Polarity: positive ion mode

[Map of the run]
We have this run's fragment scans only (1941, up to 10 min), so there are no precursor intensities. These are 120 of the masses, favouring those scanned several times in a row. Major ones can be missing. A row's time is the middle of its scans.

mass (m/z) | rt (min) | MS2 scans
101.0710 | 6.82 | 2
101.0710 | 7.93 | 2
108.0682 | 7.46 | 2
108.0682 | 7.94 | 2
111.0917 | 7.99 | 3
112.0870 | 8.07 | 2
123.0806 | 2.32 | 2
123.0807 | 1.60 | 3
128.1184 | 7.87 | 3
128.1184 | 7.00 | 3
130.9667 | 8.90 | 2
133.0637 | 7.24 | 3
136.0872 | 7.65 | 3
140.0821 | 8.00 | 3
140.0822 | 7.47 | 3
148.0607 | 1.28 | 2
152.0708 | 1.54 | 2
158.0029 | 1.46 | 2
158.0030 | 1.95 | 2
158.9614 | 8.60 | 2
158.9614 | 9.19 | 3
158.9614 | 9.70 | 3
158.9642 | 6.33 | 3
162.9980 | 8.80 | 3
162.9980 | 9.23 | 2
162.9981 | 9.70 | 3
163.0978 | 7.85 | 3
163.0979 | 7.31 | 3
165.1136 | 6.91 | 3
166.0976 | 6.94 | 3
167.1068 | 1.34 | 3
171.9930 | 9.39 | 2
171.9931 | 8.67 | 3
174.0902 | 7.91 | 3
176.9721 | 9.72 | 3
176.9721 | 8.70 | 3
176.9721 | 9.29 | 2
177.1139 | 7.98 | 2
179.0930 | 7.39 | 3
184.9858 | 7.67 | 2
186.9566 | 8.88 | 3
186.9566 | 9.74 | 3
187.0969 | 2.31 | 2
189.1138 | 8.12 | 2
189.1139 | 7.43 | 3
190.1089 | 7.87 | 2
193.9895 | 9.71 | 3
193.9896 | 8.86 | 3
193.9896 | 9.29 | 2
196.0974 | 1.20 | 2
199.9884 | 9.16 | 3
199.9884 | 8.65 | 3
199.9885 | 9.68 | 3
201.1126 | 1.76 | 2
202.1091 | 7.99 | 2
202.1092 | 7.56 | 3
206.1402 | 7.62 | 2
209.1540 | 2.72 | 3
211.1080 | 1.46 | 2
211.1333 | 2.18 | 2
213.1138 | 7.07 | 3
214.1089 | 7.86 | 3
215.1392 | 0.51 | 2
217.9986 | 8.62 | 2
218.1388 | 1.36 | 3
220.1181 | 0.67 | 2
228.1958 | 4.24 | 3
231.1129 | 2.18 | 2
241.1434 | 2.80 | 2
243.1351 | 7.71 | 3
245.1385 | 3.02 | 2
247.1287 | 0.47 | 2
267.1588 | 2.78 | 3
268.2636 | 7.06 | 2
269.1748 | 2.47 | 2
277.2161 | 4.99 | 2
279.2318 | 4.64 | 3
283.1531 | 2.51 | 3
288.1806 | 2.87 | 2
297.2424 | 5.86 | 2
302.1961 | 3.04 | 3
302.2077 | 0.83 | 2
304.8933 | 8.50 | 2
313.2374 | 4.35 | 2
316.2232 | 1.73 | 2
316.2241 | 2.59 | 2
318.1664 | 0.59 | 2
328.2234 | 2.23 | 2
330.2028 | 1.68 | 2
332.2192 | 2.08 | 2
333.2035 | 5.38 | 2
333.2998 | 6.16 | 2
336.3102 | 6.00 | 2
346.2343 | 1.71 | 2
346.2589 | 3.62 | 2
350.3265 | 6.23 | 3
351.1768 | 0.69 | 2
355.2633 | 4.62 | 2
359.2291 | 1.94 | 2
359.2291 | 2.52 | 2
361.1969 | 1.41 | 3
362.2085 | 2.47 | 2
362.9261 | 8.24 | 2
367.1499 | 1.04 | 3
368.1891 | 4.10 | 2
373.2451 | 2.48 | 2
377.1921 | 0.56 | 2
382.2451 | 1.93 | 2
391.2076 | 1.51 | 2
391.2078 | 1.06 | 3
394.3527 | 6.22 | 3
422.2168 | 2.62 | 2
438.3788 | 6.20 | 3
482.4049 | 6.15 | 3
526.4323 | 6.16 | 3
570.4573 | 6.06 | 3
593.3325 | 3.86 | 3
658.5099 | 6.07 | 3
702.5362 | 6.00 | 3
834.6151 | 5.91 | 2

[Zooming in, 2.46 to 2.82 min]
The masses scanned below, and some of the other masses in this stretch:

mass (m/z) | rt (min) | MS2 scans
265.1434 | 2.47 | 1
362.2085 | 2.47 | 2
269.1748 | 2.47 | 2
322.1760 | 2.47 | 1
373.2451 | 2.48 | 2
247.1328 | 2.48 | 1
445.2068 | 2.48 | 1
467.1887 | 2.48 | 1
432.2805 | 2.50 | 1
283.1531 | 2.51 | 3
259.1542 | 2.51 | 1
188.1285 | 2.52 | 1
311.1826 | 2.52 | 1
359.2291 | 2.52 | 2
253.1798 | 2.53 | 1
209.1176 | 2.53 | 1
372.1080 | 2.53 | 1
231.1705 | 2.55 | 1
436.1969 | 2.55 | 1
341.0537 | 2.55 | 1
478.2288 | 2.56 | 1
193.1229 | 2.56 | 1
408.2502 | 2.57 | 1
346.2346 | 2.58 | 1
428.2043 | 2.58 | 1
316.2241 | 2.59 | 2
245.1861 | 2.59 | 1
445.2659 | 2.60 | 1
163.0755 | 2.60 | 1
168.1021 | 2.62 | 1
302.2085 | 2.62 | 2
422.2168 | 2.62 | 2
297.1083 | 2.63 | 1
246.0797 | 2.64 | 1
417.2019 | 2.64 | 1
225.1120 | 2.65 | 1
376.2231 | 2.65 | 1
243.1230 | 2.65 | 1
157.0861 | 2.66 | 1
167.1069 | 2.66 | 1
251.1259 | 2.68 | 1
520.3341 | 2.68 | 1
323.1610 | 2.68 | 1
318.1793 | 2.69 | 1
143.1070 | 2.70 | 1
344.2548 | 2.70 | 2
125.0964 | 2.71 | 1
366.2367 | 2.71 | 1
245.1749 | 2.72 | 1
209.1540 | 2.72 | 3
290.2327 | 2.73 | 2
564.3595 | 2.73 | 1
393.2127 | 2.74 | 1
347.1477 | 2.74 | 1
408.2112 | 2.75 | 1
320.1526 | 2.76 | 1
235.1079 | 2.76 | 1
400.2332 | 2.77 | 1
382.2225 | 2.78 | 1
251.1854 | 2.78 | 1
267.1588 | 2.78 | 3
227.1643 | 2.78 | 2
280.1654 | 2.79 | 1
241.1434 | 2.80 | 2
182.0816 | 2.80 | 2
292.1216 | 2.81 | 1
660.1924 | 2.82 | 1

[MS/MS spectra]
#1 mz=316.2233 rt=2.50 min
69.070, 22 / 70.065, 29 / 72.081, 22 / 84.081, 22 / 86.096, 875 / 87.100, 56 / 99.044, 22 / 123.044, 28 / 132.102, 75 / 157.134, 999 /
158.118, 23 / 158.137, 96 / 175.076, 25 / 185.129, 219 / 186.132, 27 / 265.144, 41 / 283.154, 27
Fragments: 185.129 C9H17N2O2+, 157.134 C8H17N2O+, 86.096 C5H12N+. Likely formula C15H29N3O4 ([M+H]+, ion C15H30N3O4+).
Candidates for C15H29N3O4 [M+H]+, with the chance of each: 0.08 Ala-Ile-Ile, CCC(C)C(NC(=O)C(NC(=O)C(C)N)C(C)CC)C(=O)O; 0.06 Ala-Ile-Leu, CCC(C)C(NC(=O)C(C)N)C(=O)NC(CC(C)C)C(=O)O; 0.05 Ala-Leu-Ile, CCC(C)C(NC(=O)C(CC(C)C)NC(=O)C(C)N)C(=O)O; 0.03 Ala-Leu-Leu, CC(C)CC(NC(=O)C(CC(C)C)NC(=O)C(C)N)C(=O)O; 0.78 something else

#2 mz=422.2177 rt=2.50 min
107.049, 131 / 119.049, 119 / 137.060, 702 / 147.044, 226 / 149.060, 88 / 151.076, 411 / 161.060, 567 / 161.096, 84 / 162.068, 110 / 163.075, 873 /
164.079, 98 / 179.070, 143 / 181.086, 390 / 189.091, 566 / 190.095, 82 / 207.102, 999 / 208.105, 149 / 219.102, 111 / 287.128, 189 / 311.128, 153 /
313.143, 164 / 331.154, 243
Likely formula C22H28O7 ([M+NH4]+, ion C22H32NO7+).

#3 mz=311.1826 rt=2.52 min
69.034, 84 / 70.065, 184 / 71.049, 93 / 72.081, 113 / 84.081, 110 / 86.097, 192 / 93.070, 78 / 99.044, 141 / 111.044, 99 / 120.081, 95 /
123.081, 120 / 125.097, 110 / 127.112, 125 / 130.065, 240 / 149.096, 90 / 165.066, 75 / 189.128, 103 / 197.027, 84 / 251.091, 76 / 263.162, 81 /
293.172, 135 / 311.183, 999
Neutral losses: H2O to 293.172. Low-mass fragments fit 130.065 C9H8N+, 127.112 C8H15O+, 99.044 C5H7O2+, 86.097 C5H12N+, 70.065 C4H8N+.

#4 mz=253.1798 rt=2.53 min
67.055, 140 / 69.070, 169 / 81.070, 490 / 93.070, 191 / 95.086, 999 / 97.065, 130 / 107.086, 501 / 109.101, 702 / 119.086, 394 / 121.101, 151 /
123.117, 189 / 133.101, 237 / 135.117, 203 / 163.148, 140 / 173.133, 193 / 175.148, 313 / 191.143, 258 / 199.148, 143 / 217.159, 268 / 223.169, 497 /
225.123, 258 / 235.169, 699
Fragment formulas: 235.169 C15H23O2+, 223.169 C14H23O2+, 109.101 C8H13+, 107.086 C8H11+, 95.086 C7H11+, 81.070 C6H9+. Likely formula C15H24O3 ([M+H]+, ion C15H25O3+).

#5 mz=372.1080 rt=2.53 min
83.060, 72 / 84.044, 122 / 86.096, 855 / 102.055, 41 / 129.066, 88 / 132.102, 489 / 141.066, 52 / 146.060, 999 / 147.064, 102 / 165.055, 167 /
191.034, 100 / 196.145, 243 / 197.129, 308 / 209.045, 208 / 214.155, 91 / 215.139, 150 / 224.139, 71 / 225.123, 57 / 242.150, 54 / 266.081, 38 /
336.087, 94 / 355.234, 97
Low-mass fragments fit 132.102 C6H14NO2+, 129.066 C5H9N2O2+, 86.096 C5H12N+, 84.044 C4H6NO+, 83.060 C4H7N2+.

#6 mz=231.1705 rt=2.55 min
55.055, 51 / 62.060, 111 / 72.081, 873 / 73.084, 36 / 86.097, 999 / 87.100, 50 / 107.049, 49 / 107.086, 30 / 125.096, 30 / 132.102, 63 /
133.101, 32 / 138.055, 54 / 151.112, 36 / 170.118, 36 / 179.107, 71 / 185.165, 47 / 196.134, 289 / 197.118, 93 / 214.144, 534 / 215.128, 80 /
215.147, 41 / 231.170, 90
Composition C11H23N2O3+; not identified further. Likely class: Carboxylic acids and derivatives.

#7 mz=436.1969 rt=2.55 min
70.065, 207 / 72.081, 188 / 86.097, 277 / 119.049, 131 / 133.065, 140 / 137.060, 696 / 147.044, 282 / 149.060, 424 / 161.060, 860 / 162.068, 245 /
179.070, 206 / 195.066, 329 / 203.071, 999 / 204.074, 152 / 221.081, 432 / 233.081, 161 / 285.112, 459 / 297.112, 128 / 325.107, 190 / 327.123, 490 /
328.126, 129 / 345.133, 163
Composition C22H30NO8+; not identified further.

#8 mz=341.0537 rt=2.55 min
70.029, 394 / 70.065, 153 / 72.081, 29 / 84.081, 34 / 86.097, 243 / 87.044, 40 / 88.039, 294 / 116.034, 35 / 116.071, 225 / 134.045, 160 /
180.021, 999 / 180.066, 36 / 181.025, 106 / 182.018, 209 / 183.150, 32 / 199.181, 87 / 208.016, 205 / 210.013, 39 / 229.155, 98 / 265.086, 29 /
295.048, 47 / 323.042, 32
Likely formula C14H13ClN2O6 ([M+H]+, ion C14H14ClN2O6+). Likely class: Carboxylic acids and derivatives.
Candidates for C14H13ClN2O6 [M+H]+, with the chance of each: 0.17 O=C(O)CC(NC(=O)Cc1cc2c(cc1Cl)NC(=O)C2)C(=O)O (in silico); 0.83 something else

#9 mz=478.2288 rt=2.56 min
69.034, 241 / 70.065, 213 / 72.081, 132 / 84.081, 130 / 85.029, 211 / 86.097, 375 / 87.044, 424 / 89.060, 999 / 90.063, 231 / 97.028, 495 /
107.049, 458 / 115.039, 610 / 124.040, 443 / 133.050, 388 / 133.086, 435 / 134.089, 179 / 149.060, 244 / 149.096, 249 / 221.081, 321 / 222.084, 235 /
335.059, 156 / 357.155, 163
Composition C21H36NO11+; not identified further.

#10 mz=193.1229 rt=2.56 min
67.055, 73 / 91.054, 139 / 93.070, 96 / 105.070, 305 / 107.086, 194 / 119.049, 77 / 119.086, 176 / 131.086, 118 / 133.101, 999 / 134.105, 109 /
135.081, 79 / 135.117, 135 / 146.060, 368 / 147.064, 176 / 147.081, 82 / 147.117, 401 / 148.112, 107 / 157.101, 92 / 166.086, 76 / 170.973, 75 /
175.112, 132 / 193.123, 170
Assigned product ions: 147.117 C11H15+, 133.101 C10H13+, 105.070 C8H9+. Composition C12H17O2+; not identified further.

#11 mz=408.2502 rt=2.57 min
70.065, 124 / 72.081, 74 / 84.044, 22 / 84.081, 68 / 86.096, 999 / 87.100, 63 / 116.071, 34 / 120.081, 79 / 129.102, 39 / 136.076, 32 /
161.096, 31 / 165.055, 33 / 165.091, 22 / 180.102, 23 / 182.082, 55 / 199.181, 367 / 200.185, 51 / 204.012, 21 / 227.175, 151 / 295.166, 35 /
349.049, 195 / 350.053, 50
Peaks explained: 199.181 C11H23N2O+, 86.096 C5H12N+. Tentatively Leu-Ile-Tyr, CCC(C)C(NC(=O)C(N)CC(C)C)C(=O)NC(Cc1ccc(O)cc1)C(=O)O or a related isomer (C21H33N3O5, [M+H]+). Likely class: Polypeptides.
Candidates for C21H33N3O5 [M+H]+, with the chance of each: 0.05 Leu-Ile-Tyr, CCC(C)C(NC(=O)C(N)CC(C)C)C(=O)NC(Cc1ccc(O)cc1)C(=O)O; 0.05 Leu-Leu-Tyr, CC(C)CC(N)C(=O)NC(CC(C)C)C(=O)NC(Cc1ccc(O)cc1)C(=O)O; 0.03 Ile-Ile-Tyr, CCC(C)C(N)C(=O)NC(C(=O)NC(Cc1ccc(O)cc1)C(=O)O)C(C)CC; 0.03 Ile-Leu-Tyr, CCC(C)C(N)C(=O)NC(CC(C)C)C(=O)NC(Cc1ccc(O)cc1)C(=O)O; 0.84 something else

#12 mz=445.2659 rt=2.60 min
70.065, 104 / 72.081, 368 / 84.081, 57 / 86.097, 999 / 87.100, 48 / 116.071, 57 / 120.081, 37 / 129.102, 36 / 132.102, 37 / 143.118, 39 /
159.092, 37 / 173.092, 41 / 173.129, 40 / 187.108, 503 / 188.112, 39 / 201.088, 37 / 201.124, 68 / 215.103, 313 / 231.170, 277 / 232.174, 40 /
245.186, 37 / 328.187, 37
Likely formula C20H36N4O7 ([M+H]+, ion C20H37N4O7+).

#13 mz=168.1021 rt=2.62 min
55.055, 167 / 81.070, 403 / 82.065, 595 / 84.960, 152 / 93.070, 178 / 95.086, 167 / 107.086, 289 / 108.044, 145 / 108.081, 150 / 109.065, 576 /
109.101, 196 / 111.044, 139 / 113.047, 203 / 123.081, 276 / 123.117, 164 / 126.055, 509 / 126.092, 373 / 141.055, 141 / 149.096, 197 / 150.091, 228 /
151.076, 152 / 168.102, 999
Likely formula C9H13NO2 ([M+H]+, ion C9H14NO2+).
Candidates for C9H13NO2 [M+H]+, with the chance of each: 0.42 Azaspirodecanedione, O=C1CC2(CCCC2)CC(=O)N1; 0.58 something else

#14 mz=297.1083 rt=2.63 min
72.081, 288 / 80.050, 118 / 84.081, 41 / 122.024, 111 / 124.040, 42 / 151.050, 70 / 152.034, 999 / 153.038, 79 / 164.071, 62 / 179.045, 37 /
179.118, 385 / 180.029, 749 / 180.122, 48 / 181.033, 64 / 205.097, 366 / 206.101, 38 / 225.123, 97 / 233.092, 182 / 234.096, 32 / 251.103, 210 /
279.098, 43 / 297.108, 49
Likely formula C13H16N2O6 ([M+H]+, ion C13H17N2O6+). Likely class: Carboxylic acids and derivatives.

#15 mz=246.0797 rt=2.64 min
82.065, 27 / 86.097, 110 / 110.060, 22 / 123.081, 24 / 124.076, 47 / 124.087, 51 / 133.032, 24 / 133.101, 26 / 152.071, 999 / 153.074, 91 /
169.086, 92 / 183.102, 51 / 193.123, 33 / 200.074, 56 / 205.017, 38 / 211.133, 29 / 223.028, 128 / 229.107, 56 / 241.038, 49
Ranked ion formulas (unconfirmed): C10H16NO4S+, score 0.76. The first would be C10H15NO4S as [M+H]+. If C10H16NO4S+: peaks explained: 200.074 C9H14NO2S+, 183.102 C10H15O3+, 169.086 C9H13O3+, 152.071 C8H10NO2+, 124.076 C7H10NO+, 86.097 C5H12N+.

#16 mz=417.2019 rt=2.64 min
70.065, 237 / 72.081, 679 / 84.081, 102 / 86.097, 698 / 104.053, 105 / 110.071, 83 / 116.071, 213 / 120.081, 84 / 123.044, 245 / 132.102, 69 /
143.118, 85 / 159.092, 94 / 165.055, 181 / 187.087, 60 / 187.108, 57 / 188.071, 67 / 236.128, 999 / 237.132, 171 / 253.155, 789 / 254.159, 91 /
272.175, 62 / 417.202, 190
Likely formula C22H28N2O6 ([M+H]+, ion C22H29N2O6+).
Candidates for C22H28N2O6 [M+H]+, with the chance of each: 0.15 O=C(CCc1ccc(O)c(O)c1)NCCCCNC(=O)CCc1ccc(O)c(O)c1 (in silico); 0.05 O=C(CCc1ccc(O)cc1O)NCCCCNC(=O)CCc1ccc(O)cc1O; 0.80 something else

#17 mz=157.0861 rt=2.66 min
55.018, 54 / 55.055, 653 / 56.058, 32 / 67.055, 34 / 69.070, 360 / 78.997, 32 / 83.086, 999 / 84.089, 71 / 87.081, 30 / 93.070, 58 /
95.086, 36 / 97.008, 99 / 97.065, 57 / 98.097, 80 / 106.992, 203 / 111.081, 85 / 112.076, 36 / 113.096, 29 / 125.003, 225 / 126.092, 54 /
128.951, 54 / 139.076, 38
Assigned ions: 111.081 C7H11O+, 83.086 C6H11+, 69.070 C5H9+, 55.055 C4H7+. Composition C8H13O3+; not identified further.

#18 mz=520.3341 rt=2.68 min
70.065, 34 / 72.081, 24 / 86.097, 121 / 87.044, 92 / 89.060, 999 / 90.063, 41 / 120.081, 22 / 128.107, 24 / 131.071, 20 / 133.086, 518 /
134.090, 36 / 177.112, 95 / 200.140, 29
Composition C22H50NO12+; not identified further.

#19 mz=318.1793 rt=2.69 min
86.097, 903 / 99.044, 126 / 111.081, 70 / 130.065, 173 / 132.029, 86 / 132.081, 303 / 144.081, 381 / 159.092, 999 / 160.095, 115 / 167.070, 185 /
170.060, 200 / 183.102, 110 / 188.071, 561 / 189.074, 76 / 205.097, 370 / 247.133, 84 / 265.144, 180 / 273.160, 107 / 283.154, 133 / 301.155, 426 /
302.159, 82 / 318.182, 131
Low-mass fragments fit 132.081 C9H10N+, 111.081 C7H11O+, 99.044 C5H7O2+, 86.097 C5H12N+.

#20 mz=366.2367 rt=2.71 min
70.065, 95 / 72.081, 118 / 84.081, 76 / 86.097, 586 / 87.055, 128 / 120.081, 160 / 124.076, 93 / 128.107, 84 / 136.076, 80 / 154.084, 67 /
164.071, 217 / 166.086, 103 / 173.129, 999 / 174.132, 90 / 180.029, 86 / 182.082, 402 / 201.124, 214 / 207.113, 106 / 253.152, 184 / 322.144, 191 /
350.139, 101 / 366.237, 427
Likely formula C17H33N3O4 ([M+Na]+, ion C17H33N3NaO4+).

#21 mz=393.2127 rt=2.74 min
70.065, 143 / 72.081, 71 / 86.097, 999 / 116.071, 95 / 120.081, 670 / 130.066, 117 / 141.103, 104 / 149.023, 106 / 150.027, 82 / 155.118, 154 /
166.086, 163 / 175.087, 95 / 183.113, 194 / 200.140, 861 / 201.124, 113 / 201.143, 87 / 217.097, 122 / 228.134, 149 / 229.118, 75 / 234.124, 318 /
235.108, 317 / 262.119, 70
Likely formula C19H28N4O5 ([M+H]+, ion C19H29N4O5+). Likely class: Polypeptides.

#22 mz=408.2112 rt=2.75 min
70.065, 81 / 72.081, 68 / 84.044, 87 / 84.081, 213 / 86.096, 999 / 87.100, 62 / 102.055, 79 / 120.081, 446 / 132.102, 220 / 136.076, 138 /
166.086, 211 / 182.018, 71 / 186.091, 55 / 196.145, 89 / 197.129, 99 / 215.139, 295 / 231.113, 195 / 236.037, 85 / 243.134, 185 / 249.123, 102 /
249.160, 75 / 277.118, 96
Likely formula C20H29N3O6 ([M+H]+, ion C20H30N3O6+). Likely class: Polypeptides.
Candidates for C20H29N3O6 [M+H]+, with the chance of each: 0.10 Glu-Phe-Ile, CCC(C)C(NC(=O)C(Cc1ccccc1)NC(=O)C(N)CCC(=O)O)C(=O)O; 0.07 Glu-Ile-Phe, CCC(C)C(NC(=O)C(N)CCC(=O)O)C(=O)NC(Cc1ccccc1)C(=O)O; 0.83 something else

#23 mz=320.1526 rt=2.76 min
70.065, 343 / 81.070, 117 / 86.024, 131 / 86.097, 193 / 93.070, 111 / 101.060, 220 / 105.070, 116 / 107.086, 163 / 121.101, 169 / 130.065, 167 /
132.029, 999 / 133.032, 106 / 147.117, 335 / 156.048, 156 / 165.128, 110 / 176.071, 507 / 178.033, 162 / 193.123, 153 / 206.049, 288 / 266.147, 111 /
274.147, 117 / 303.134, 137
Likely formula C14H25NO5S ([M+H]+, ion C14H26NO5S+). This scan alone may not settle the call.
Candidates for C14H25NO5S [M+H]+, with the chance of each: 0.14 CCCCCC(=O)CC(NC(CCSC)C(=O)O)C(=O)O (in silico); 0.86 something else

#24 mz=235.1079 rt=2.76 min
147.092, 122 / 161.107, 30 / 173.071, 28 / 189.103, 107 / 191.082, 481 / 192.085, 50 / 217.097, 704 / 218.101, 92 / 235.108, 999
Composition C12H15N2O3+; not identified further.

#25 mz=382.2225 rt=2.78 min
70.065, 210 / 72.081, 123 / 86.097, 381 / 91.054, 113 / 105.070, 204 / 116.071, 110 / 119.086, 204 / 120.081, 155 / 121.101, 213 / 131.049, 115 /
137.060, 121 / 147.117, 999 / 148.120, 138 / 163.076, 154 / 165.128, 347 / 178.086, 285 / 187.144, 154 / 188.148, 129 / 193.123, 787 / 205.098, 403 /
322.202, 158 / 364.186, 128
Assigned ions: 193.123 C12H17O2+, 147.117 C11H15+. Tentative composition C20H32NO6+.

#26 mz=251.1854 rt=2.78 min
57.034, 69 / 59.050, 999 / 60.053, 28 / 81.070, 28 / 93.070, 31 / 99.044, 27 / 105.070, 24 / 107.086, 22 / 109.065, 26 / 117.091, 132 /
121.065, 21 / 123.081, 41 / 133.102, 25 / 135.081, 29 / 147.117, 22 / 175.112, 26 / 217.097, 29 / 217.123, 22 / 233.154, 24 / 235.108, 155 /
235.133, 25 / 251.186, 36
Likely formula C12H26O5 ([M+H]+, ion C12H27O5+). Likely class: Organooxygen compounds.
Candidates for C12H26O5 [M+H]+, with the chance of each: 0.48 Tetrapropylene glycol, CC(O)COC(C)COC(C)COC(C)CO; 0.05 CC(O)COCC(C)OC(C)COCC(C)O; 0.04 1-[2-[2-(2-hydroxypropoxy)propoxy]propoxy]propan-2-ol, CC(O)COCC(C)OCC(C)OCC(C)O; 0.04 CC(O)COC(C)COCC(C)OCC(C)O; 0.39 something else

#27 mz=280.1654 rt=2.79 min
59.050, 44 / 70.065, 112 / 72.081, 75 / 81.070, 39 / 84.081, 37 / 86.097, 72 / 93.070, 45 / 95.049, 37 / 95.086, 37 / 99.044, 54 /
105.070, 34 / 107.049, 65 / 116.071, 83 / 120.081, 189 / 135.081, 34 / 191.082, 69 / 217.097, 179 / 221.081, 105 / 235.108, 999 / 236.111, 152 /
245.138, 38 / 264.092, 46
Tentative composition C14H22N3O3+.

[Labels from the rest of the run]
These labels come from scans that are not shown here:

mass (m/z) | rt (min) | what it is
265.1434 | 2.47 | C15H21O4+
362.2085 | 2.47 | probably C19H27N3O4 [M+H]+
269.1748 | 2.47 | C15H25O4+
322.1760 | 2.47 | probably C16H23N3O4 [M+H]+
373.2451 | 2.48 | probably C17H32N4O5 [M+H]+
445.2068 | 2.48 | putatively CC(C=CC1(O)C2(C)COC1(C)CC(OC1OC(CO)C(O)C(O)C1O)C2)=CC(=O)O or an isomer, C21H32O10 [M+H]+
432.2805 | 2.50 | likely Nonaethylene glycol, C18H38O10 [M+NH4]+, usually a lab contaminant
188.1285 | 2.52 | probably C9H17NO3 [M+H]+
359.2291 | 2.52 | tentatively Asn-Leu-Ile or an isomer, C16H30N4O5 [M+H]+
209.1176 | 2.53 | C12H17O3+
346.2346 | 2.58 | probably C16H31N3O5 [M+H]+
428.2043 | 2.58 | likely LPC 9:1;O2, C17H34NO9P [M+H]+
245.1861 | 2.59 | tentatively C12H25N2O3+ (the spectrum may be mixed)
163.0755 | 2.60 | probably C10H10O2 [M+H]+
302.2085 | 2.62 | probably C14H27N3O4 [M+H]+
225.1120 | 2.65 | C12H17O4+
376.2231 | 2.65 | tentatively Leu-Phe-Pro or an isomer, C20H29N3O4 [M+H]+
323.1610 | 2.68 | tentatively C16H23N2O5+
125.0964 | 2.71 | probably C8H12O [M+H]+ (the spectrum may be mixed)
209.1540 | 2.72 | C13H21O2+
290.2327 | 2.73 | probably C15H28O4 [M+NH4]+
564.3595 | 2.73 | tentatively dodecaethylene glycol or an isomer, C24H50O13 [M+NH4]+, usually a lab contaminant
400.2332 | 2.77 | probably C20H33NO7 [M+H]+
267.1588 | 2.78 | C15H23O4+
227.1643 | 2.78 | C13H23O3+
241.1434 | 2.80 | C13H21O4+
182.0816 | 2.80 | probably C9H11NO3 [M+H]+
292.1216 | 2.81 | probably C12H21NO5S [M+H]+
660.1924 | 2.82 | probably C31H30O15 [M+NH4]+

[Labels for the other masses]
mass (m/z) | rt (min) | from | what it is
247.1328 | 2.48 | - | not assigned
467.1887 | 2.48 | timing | probably [M+Na]+ of the molecule that gives 445.2068 (C21H32O10)
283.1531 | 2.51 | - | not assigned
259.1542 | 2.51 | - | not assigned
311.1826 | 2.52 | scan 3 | not assigned
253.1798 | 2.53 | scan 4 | probably C15H24O3 [M+H]+
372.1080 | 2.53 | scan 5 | not assigned
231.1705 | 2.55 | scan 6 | C11H23N2O3+
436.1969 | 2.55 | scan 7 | C22H30NO8+
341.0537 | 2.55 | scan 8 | probably C14H13ClN2O6 [M+H]+
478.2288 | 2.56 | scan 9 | C21H36NO11+
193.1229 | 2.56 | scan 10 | C12H17O2+
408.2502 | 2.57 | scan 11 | tentatively Leu-Ile-Tyr or an isomer, C21H33N3O5 [M+H]+
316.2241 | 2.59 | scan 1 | probably C15H29N3O4 [M+H]+
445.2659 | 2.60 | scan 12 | probably C20H36N4O7 [M+H]+
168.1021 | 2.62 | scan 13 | probably C9H13NO2 [M+H]+
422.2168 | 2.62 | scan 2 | probably C22H28O7 [M+NH4]+
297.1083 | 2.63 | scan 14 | probably C13H16N2O6 [M+H]+
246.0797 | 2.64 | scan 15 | not assigned
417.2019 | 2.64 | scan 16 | probably C22H28N2O6 [M+H]+
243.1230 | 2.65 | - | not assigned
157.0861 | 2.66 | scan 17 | C8H13O3+
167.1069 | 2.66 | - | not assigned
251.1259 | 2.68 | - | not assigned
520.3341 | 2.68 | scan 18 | C22H50NO12+
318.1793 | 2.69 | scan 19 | not assigned
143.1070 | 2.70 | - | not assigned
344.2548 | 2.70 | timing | probably [M+H]+ of the molecule that gives 366.2367 (C17H33N3O4)
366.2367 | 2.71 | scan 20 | probably C17H33N3O4 [M+Na]+
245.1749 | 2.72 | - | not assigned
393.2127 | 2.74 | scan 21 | probably C19H28N4O5 [M+H]+
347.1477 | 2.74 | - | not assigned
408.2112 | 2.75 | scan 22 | probably C20H29N3O6 [M+H]+
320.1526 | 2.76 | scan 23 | probably C14H25NO5S [M+H]+
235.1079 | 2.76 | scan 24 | C12H15N2O3+
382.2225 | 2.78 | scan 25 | tentatively C20H32NO6+
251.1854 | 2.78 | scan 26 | probably C12H26O5 [M+H]+
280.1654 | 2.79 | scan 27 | tentatively C14H22N3O3+

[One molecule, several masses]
- At 2.48 min, 2 masses probably come from one molecule, putatively CC(C=CC1(O)C2(C)COC1(C)CC(OC1OC(CO)C(O)C(O)C1O)C2)=CC(=O)O or an isomer (C21H32O10): 445.2068 [M+H]+ and 467.1887 [M+Na]+.
- At 2.71 min, 2 masses probably come from one molecule, C17H33N3O4: 366.2367 [M+Na]+ and 344.2548 [M+H]+.